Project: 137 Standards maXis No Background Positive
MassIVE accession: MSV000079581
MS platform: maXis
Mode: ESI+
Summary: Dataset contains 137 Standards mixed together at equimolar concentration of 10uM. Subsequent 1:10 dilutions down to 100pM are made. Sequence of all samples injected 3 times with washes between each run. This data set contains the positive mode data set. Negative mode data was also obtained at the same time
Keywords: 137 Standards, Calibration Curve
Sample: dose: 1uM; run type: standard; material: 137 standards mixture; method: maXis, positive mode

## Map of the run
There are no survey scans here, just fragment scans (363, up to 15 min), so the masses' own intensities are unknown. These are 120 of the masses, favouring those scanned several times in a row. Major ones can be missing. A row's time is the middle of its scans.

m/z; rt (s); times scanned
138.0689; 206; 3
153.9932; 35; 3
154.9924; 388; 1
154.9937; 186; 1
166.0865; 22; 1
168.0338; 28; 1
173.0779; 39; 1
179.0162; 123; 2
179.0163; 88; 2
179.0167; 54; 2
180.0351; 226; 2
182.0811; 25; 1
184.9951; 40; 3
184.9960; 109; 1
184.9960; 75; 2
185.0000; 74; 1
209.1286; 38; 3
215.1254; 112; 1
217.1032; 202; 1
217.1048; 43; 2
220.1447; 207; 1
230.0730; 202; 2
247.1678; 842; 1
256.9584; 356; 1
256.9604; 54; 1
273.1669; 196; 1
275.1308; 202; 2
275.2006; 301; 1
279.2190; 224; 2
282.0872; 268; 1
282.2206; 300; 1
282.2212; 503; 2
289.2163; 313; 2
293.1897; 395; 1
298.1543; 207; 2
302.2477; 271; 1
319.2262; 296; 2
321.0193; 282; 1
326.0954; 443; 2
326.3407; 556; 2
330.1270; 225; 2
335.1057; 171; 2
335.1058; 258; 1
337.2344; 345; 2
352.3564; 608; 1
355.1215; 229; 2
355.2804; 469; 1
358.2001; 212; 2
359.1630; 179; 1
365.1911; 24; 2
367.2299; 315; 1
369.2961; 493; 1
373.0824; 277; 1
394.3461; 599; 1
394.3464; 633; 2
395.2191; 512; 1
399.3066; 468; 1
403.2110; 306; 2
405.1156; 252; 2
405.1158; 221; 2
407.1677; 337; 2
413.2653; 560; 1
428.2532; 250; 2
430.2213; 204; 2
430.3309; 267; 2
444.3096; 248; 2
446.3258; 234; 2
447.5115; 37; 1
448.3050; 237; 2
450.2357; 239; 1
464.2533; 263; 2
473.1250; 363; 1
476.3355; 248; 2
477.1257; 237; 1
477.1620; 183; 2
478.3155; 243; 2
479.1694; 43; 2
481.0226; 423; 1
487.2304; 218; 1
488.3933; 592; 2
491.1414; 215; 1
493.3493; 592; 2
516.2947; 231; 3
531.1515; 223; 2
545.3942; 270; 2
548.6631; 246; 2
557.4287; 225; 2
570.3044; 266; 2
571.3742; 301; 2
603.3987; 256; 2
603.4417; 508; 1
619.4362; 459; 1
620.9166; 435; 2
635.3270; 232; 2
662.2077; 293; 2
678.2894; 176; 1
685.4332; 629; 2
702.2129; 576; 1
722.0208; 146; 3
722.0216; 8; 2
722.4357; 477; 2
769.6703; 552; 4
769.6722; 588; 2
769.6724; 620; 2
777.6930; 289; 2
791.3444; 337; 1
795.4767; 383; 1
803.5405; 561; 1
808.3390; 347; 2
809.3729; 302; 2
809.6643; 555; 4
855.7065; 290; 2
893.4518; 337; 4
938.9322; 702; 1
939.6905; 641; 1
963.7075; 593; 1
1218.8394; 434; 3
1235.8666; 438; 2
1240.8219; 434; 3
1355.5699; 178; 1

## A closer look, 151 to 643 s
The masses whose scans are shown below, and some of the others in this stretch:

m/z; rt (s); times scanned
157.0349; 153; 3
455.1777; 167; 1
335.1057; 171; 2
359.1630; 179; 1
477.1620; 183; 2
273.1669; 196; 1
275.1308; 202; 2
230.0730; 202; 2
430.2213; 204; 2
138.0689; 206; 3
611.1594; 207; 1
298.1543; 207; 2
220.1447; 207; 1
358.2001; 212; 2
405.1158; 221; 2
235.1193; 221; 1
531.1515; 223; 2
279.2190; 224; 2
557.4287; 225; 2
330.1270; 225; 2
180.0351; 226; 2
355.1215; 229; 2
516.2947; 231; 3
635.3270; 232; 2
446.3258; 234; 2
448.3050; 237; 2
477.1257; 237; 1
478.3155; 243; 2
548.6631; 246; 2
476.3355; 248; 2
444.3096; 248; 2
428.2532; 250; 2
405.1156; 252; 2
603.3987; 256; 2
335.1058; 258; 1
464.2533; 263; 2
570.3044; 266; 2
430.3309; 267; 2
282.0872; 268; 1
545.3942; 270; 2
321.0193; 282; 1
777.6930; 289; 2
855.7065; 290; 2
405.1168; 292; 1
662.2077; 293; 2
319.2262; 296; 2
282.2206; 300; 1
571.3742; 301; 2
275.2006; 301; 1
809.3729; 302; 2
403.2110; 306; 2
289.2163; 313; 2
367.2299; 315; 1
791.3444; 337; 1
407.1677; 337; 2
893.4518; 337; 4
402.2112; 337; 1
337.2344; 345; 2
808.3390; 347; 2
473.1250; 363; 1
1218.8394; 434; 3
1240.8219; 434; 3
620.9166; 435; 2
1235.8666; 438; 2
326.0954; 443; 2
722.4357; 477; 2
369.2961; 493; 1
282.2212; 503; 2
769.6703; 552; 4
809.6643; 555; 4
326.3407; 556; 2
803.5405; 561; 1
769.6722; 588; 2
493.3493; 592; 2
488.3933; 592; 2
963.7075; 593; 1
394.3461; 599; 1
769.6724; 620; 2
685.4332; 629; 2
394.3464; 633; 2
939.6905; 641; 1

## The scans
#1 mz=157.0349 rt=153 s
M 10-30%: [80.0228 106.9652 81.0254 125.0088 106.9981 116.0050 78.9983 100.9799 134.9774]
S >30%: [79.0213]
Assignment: Ion formula C4H13O2S2+; adduct and structure open. A better scan would help confirm this.
Annotated peaks: 125.0088: C3H9OS2+ | 106.9981: C3H7S2+ | 79.0213: C2H7OS+

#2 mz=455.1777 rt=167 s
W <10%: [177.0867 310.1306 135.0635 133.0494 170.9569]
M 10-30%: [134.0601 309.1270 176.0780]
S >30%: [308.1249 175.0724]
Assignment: C20H22N8O5, seen as [M+H]+. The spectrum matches Methotrexate, c1cc(C(=O)NC(CCC(=O)O)C(=O)O)ccc1N(C)Cc1cnc2nc(N)nc(N)c2n1 (MSI level 2).
Annotated peaks: 177.0867: C6H13N2O4+ | 175.0724: C7H7N6+ (piece *Cc1cnc2nc(N)nc(N)c2n1) | 134.0601: C8H8NO+

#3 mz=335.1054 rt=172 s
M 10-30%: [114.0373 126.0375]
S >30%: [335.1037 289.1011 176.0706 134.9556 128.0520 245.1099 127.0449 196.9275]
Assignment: Tentatively Penicillin G, CC1(C)SC2C(NC(=O)Cc3ccccc3)C(=O)N2C1C(=O)O or a related isomer (C16H18N2O4S, [M+H]+).
Annotated peaks: 335.1037: C16H19N2O4S+ (precursor) | 289.1011: C15H17N2O2S+ | 245.1099: C14H17N2S+ | 176.0706: C10H10NO2+ | 128.0520: C6H10NS+ | 126.0375: C6H8NS+ | 114.0373: C5H8NS+

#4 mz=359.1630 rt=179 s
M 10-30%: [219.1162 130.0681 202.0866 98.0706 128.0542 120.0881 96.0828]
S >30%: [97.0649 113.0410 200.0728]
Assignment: [M+H]+ of C16H26N2O5S, probably Cilastatin, CC1(C)CC1C(=O)NC(=CCCCCSCC(N)C(=O)O)C(=O)O.
Annotated peaks: 219.1162: C9H19N2O2S+ | 200.0728: C9H14NO2S+ | 130.0681: C6H12NS+ | 113.0410: C6H9S+ | 97.0649: C6H9O+ (piece *C(=O)C1CC1(C)C)
Structure candidates for C16H26N2O5S [M+H]+, most likely first: 0.78 Cilastatin, CC1(C)CC1C(=O)NC(=CCCCCSCC(N)C(=O)O)C(=O)O | 0.07 C=C(C)C(C)C(=O)NC(=CCCCCSCC(N)C(=O)O)C(=O)O | 0.05 CCCC(C=C(NC(=O)C1CC1(C)C)C(=O)O)SCC(N)C(=O)O | 0.04 CC(N)(SCCCCC=C(NC(=O)C1CC1(C)C)C(=O)O)C(=O)O | 0.04 CC1(C)CC1C(=O)NC(=CCCCCSC(N)CC(=O)O)C(=O)O | 0.02 other

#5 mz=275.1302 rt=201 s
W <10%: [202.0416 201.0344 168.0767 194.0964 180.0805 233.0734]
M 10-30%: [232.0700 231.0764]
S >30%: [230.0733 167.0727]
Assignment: C16H19ClN2, seen as [M+H]+; assigned to chlorpheniramine, CN(C)CCC(c1ccc(Cl)cc1)c1ccccn1.
Annotated peaks: 230.0733: C14H13ClN+ | 202.0416: C12H9ClN+ (piece *C(c1ccc(Cl)cc1)c1ccccn1) | 167.0727: C12H9N+•
Structure candidates for C16H19ClN2 [M+H]+, most likely first: 1.00 chlorpheniramine, CN(C)CCC(c1ccc(Cl)cc1)c1ccccn1 | 0.00 other

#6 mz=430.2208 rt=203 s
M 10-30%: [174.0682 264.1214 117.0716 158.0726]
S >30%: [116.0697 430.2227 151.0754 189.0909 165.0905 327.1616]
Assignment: Ion formula C24H32NO6+; adduct and structure open.
Annotated peaks: 430.2227: C24H32NO6+ (precursor) | 327.1616: C23H21NO+• | 264.1214: C14H18NO4+ | 189.0909: C12H13O2+ | 174.0682: C11H10O2+• | 165.0905: C10H13O2+ | 158.0726: C11H10O+• | 151.0754: C9H11O2+ | 116.0697: C5H10NO2+
Structure candidates for C24H31NO6 [M]+, most likely first: 0.51 COc1ccc(CC2c3cc(OC)c(OC)cc3CC[N+]2(C)CCC(=O)[O-])cc1OC | 0.49 other

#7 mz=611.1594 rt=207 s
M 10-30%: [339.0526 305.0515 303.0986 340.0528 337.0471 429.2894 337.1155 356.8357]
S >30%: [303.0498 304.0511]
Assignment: Ion formula C27H31O16+; adduct and structure open.
Annotated peaks: 303.0498: C15H11O7+

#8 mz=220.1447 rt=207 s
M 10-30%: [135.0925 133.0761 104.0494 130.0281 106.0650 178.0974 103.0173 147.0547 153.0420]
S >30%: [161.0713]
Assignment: Ion C12H18N3O+, likely [M+H]+ of C12H17N3O; structure open. Likely class: Benzene and substituted derivatives.
Annotated peaks: 178.0974: C9H12N3O+ | 161.0713: C9H9N2O+ | 147.0547: C8H7N2O+ | 135.0925: C8H11N2+ | 133.0761: C8H9N2+ | 106.0650: C7H8N+ | 104.0494: C7H6N+
Structure candidates for C12H17N3O [M+H]+, most likely first: 0.49 4-[(methylhydrazinylidene)methyl]-N-propan-2-ylbenzamide, CNN=Cc1ccc(C(=O)NC(C)C)cc1 | 0.51 other

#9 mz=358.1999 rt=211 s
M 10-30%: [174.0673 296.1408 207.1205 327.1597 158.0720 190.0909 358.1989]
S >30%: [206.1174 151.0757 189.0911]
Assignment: [M+H]+, C21H27NO4, COc1ccc(CC2c3cc(OC)c(OC)cc3CCN2C)cc1OC, Laudanosine [level 2].
Annotated peaks: 358.1989: C21H28NO4+ (precursor) | 327.1597: C20H23O4+ | 296.1408: C19H20O3+• | 206.1174: C12H16NO2+ (piece *C1c2cc(OC)c(OC)cc2CCN1C) | 189.0911: C12H13O2+ | 174.0673: C11H10O2+• | 158.0720: C11H10O+• | 151.0757: C9H11O2+ (piece *Cc1ccc(OC)c(OC)c1)

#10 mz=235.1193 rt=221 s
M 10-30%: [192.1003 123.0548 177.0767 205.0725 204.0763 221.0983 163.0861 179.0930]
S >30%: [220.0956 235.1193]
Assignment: epirizole, C11H14N4O2, [M+H]+, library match (level 2). SMILES COc1cc(C)nc(-n2nc(C)cc2OC)n1.
Annotated peaks: 235.1193: C11H15N4O2+ (precursor) | 220.0956: C10H12N4O2+• | 205.0725: C9H9N4O2+ | 204.0763: C10H10N3O2+ | 192.1003: C9H12N4O+• | 179.0930: C8H11N4O+ | 177.0767: C8H9N4O+ | 163.0861: C9H11N2O+ | 123.0548: C6H7N2O+ (piece *c1nc(C)cc(OC)n1)

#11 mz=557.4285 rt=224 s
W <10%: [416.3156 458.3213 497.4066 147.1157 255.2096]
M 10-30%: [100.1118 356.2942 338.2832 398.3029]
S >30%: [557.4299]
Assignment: Level 3: C34H57N2O4 | [M]+ | Vecuronium or isomer | CC(=O)OC1CC2CCC3C(CCC4(C)C3CC([N+]3(C)CCCCC3)C4OC(C)=O)C2(C)CC1N1CCCCC1.
Annotated peaks: 557.4299: C34H57N2O4+ (precursor) | 497.4066: C32H53N2O2+ | 416.3156: C26H42NO3+ | 398.3029: C26H40NO2+ | 356.2942: C24H38NO+ | 338.2832: C24H36N+ | 255.2096: C19H27+ | 147.1157: C11H15+ | 100.1118: C6H14N+

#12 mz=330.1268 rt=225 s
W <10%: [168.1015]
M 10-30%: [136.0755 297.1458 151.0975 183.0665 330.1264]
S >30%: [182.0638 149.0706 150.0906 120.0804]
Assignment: Ufiprazole, C17H19N3O2S, [M+H]+, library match (level 2). SMILES COc1ccc2[nH]c(SCc3ncc(C)c(OC)c3C)nc2c1.
Annotated peaks: 330.1264: C17H20N3O2S+ (precursor) | 297.1458: C17H19N3O2+• | 182.0638: C9H12NOS+ (piece *SCc1ncc(C)c(OC)c1C) | 168.1015: C9H14NO2+ | 150.0906: C9H12NO+ (piece *Cc1ncc(C)c(OC)c1C) | 149.0706: C8H9N2O+ (piece *c1nc2cc(OC)ccc2[nH]1) | 136.0755: C8H10NO+ (piece *c1ncc(C)c(OC)c1C) | 120.0804: C8H10N+

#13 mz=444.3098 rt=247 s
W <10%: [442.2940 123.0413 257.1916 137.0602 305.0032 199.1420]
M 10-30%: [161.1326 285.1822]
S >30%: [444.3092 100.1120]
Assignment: Ion formula probably C27H42NO4+.

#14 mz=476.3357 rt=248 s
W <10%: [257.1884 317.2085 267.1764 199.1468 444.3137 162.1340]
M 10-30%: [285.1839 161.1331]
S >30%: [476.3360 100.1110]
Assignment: Ion formula probably C28H46NO5+. A better scan would help confirm this.
Annotated peaks: 476.3360: C28H46NO5+ (precursor) | 285.1839: C19H25O2+ | 257.1884: C18H25O+ | 199.1468: C15H19+ | 161.1331: C12H17+ | 100.1110: C6H14N+

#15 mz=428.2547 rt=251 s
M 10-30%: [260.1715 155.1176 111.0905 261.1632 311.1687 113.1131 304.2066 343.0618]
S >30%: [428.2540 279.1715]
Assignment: Tentatively Ranolazine, COc1ccccc1OCC(O)CN1CCN(CC(=O)Nc2c(C)cccc2C)CC1 (C24H33N3O4, [M+H]+).

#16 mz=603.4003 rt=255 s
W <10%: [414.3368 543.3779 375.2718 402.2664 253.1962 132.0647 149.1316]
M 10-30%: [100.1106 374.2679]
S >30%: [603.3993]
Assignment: Losses from the precursor: C2H4O2 to 543.3779. Low-mass fragments fit 149.1316 C11H17+, 132.0647 C5H10NO3+. No confident formula. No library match.

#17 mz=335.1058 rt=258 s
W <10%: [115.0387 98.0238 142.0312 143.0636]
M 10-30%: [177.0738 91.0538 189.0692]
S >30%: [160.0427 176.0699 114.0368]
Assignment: Putatively Penicillin G (C16H18N2O4S, [M+H]+): CC1(C)SC2C(NC(=O)Cc3ccccc3)C(=O)N2C1C(=O)O.
Annotated peaks: 176.0699: C10H10NO2+ | 160.0427: C6H10NO2S+ | 143.0636: C6H11N2S+ | 142.0312: C6H8NOS+ | 114.0368: C5H8NS+ | 98.0238: C4H4NO2+ | 91.0538: C7H7+ benzyl/tropylium

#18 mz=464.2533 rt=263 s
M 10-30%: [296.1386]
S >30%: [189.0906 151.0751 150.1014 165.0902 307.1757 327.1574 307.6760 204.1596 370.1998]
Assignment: Tentative formulas, best first: C27H34N3O4+, score 0.38. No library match.

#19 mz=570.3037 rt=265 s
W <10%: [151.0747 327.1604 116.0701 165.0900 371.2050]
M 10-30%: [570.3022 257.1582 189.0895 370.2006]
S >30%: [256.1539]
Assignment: Ion formula C32H44NO8+; adduct and structure open.
Annotated peaks: 570.3022: C32H44NO8+ (precursor) | 370.2006: C22H28NO4+ | 327.1604: C20H23O4+ | 256.1539: C13H22NO4+ | 165.0900: C10H13O2+ | 151.0747: C9H11O2+ | 116.0701: C5H10NO2+

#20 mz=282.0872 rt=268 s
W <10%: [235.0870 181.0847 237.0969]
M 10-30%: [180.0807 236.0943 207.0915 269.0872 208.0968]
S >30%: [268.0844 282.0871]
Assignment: [M+H]+ of C15H11N3O3. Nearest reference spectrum Nitrazepam, O=C1CN=C(c2ccccc2)c2cc([N+](=O)[O-])ccc2N1; the fit is partial, so an isomer is as likely.
Annotated peaks: 282.0871: C15H12N3O3+ (precursor) | 207.0915: C14H11N2+ | 180.0807: C13H10N+

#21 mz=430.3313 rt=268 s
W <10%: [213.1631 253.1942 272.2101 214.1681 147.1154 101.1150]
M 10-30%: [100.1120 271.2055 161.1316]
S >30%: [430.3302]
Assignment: Ion C27H44NO3+, likely [M+H]+ of C27H43NO3; structure open.
Annotated peaks: 430.3302: C27H44NO3+ (precursor) | 271.2055: C19H27O+ | 253.1942: C19H25+ | 213.1631: C16H21+ | 161.1316: C12H17+ | 100.1120: C6H14N+

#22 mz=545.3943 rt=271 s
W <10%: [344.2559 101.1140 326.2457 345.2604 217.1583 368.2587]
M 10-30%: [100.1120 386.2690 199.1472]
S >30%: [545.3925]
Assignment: Low-mass fragments fit 100.1120 C6H14N+. No confident formula. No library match.

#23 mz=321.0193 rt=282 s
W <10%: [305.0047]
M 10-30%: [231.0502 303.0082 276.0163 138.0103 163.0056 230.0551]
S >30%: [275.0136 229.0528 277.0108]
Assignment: Neutral formula C15H10Cl2N2O2 ([M+H]+); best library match lorazepam, SMILES O=C1Nc2ccc(Cl)cc2C(c2ccccc2Cl)=NC1O. Could also be O=C1N=C(c2ccccc2Cl)c2cc(Cl)ccc2NC1O.
Annotated peaks: 303.0082: C15H9Cl2N2O+ | 275.0136: C14H9Cl2N2+ | 229.0528: C13H10ClN2+ | 163.0056: C8H4ClN2+ | 138.0103: C7H5ClN+

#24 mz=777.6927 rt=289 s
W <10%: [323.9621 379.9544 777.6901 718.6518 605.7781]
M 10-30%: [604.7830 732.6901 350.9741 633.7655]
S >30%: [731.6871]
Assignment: Ion formula C47H94NaO6+; adduct and structure open.
Annotated peaks: 777.6901: C47H94NaO6+ (precursor) | 731.6871: C46H92NaO4+

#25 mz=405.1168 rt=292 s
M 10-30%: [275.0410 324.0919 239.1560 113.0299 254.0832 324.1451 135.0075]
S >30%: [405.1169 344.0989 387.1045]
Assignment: Tentatively Tosufloxacin, NC1CCN(c2nc3c(cc2F)c(=O)c(C(=O)O)cn3-c2ccc(F)cc2F)C1 (C19H15F3N4O3, [M+H]+). Likely class: Diazanaphthalenes.
Annotated peaks: 405.1169: C19H16F3N4O3+ (precursor) | 387.1045: C19H14F3N4O2+ | 344.0989: C18H13F3N3O+ | 324.0919: C18H13FN2O3+•
Structure candidates for C19H15F3N4O3 [M+H]+, most likely first: 0.58 Tosufloxacin, NC1CCN(c2nc3c(cc2F)c(=O)c(C(=O)O)cn3-c2ccc(F)cc2F)C1 | 0.42 other

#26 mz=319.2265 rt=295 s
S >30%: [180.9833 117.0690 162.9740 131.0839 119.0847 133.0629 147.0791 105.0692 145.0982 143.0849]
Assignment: Ion C20H31O3+, likely [M+H]+ of C20H30O3; structure open. Some main peaks are unassigned, so the spectrum may be mixed.

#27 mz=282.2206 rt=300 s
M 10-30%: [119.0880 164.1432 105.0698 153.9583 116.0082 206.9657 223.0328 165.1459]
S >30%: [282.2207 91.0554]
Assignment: Ion formula probably C20H28N+.

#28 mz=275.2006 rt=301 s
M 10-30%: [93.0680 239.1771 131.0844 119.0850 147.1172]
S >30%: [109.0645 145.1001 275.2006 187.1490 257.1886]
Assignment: Ion C18H27O2+, likely [M+H]+ of C18H26O2; structure open.
Annotated peaks: 275.2006: C18H27O2+ (precursor) | 257.1886: C18H25O+ | 187.1490: C14H19+ | 147.1172: C11H15+ | 145.1001: C11H13+ | 119.0850: C9H11+ | 109.0645: C7H9O+
Structure candidates for C18H26O2 [M+H]+, most likely first: 0.41 Nandrolone, CC12CCC3C4CCC(=O)C=C4CCC3C1CCC2O | 0.59 other

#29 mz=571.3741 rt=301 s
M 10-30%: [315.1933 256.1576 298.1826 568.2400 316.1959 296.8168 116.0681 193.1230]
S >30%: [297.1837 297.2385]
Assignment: Elutes with scan 28, and together they fit one molecule, C18H26O2, as [M+H]+ there and [2M+Na]+ here. The ion is then C36H52NaO4+.

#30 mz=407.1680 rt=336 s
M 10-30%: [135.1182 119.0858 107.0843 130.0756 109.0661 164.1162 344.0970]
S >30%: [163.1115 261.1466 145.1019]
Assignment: [M+Na]+ of C19H28O8. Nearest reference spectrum Artesunate, CC1CCC2C(C)C(OC(=O)CCC(=O)O)OC3OC4(C)CCC1C32OO4; the fit is partial, so an isomer is as likely.
Annotated peaks: 163.1115: C11H15O+ | 145.1019: C11H13+ | 119.0858: C9H11+

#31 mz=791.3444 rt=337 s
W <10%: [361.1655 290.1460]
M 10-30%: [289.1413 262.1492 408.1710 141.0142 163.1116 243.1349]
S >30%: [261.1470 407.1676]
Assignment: Appears at about the same time as scan 30, and together they fit one molecule, C19H28O8, as [M+Na]+ there and [2M+Na]+ here. The ion is then C38H56NaO16+.
Annotated peaks: 361.1655: C20H25O6+ | 243.1349: C14H20NaO2+ | 163.1116: C11H15O+

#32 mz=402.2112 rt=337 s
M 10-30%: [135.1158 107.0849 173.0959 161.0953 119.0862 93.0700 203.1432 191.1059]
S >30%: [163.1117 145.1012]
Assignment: Elutes with scan 30, and the two masses fit one molecule, C19H28O8, as [M+Na]+ there and [M+NH4]+ here. Level 3: C19H28O8 | [M+NH4]+ | Artesunate or isomer | CC1CCC2C(C)C(OC(=O)CCC(=O)O)OC3OC4(C)CCC1C32OO4.
Annotated peaks: 203.1432: C14H19O+ | 191.1059: C12H15O2+ | 173.0959: C12H13O+ | 163.1117: C11H15O+ | 161.0953: C11H13O+ | 145.1012: C11H13+ | 135.1158: C10H15+ | 119.0862: C9H11+ | 107.0849: C8H11+ | 93.0700: C7H9+

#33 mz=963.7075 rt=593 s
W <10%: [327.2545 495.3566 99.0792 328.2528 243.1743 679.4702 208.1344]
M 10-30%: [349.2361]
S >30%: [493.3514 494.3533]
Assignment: Ion formula C54H100NaO12+; adduct and structure open. A better scan would help confirm this.
Annotated peaks: 327.2545: C19H35O4+ | 243.1743: C17H23O+

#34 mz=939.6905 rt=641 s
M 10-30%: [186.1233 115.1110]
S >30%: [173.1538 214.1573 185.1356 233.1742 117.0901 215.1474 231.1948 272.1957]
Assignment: Low-mass fragments fit 173.1538 C10H21O2+. No confident formula. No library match.

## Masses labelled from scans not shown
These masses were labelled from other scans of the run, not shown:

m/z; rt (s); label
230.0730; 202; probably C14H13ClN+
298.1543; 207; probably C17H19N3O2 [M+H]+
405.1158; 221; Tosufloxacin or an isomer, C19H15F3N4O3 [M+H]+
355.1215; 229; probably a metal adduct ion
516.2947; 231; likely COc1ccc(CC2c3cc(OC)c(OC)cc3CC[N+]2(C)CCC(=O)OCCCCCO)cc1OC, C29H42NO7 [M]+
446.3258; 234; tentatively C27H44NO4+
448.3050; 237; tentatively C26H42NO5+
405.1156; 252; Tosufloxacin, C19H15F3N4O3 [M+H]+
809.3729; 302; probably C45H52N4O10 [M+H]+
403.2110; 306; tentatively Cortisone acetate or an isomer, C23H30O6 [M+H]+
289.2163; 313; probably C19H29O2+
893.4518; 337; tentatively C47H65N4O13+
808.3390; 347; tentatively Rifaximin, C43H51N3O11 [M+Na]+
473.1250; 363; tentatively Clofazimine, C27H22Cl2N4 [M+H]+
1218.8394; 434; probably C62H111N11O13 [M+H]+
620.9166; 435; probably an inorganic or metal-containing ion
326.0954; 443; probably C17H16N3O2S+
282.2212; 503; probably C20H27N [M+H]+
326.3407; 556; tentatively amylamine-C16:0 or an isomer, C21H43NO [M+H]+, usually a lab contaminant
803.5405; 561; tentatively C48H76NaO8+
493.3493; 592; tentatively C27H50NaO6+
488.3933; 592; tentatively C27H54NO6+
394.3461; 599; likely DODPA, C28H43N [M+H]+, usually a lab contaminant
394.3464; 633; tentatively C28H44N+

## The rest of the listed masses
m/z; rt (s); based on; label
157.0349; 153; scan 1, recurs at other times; probably C4H13O2S2+ (perhaps background, or a peak's tail)
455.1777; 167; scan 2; putatively Methotrexate, C20H22N8O5 [M+H]+
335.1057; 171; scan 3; tentatively Penicillin G or an isomer, C16H18N2O4S [M+H]+
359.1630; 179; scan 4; likely Cilastatin, C16H26N2O5S [M+H]+
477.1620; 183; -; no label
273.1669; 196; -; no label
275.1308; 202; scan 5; chlorpheniramine, C16H19ClN2 [M+H]+
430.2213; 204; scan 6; C24H32NO6+
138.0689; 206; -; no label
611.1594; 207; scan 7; C27H31O16+
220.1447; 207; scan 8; probably C12H17N3O [M+H]+
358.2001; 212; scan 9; putatively Laudanosine, C21H27NO4 [M+H]+
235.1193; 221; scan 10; putatively epirizole, C11H14N4O2 [M+H]+
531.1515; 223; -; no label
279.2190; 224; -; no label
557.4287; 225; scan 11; tentatively Vecuronium or an isomer, C34H57N2O4 [M]+
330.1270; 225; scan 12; putatively Ufiprazole, C17H19N3O2S [M+H]+
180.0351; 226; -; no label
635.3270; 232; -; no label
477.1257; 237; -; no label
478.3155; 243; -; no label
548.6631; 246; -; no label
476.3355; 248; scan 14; tentatively C28H46NO5+
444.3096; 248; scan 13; tentatively C27H42NO4+
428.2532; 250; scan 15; tentatively Ranolazine, C24H33N3O4 [M+H]+
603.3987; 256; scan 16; no label
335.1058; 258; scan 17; putatively Penicillin G, C16H18N2O4S [M+H]+
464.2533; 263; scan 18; no label
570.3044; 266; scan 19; C32H44NO8+
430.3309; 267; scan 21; probably C27H43NO3 [M+H]+
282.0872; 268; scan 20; tentatively Nitrazepam or an isomer, C15H11N3O3 [M+H]+
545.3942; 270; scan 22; no label
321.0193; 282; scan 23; putatively lorazepam or an isomer, C15H10Cl2N2O2 [M+H]+
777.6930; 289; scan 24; C47H94NaO6+
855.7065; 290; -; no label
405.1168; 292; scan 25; tentatively Tosufloxacin, C19H15F3N4O3 [M+H]+
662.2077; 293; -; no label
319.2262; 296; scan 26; probably C20H30O3 [M+H]+ (the spectrum may be mixed)
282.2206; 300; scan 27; tentatively C20H28N+
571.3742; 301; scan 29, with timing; probably [2M+Na]+ of the molecule that gives 275.2006 (C18H26O2)
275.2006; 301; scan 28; probably C18H26O2 [M+H]+
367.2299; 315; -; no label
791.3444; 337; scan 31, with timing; probably [2M+Na]+ of the molecule that gives 402.2112 (tentatively Artesunate or an isomer)
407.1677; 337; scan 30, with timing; probably [M+Na]+ of the molecule that gives 402.2112 (tentatively Artesunate or an isomer)
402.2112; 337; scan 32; tentatively Artesunate or an isomer, C19H28O8 [M+NH4]+
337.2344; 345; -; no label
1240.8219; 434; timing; probably [M+Na]+ of the molecule that gives 1218.8394 (C62H111N11O13)
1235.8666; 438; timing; probably [M+NH4]+ of the molecule that gives 1218.8394 (C62H111N11O13)
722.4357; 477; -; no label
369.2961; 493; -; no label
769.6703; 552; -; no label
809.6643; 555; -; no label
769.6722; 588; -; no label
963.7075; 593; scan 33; probably C54H100NaO12+
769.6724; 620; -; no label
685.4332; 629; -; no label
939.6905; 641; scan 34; no label

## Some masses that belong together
- At 301 s, 2 masses probably come from one molecule, C18H26O2: 275.2006 [M+H]+ and 571.3742 [2M+Na]+.
- At 337 s, 3 masses probably come from one molecule, tentatively Artesunate or an isomer (C19H28O8): 402.2112 [M+NH4]+, 407.1677 [M+Na]+ and 791.3444 [2M+Na]+.
- At 434 s, 3 masses probably come from one molecule, C62H111N11O13: 1218.8394 [M+H]+, 1240.8219 [M+Na]+ and 1235.8666 [M+NH4]+.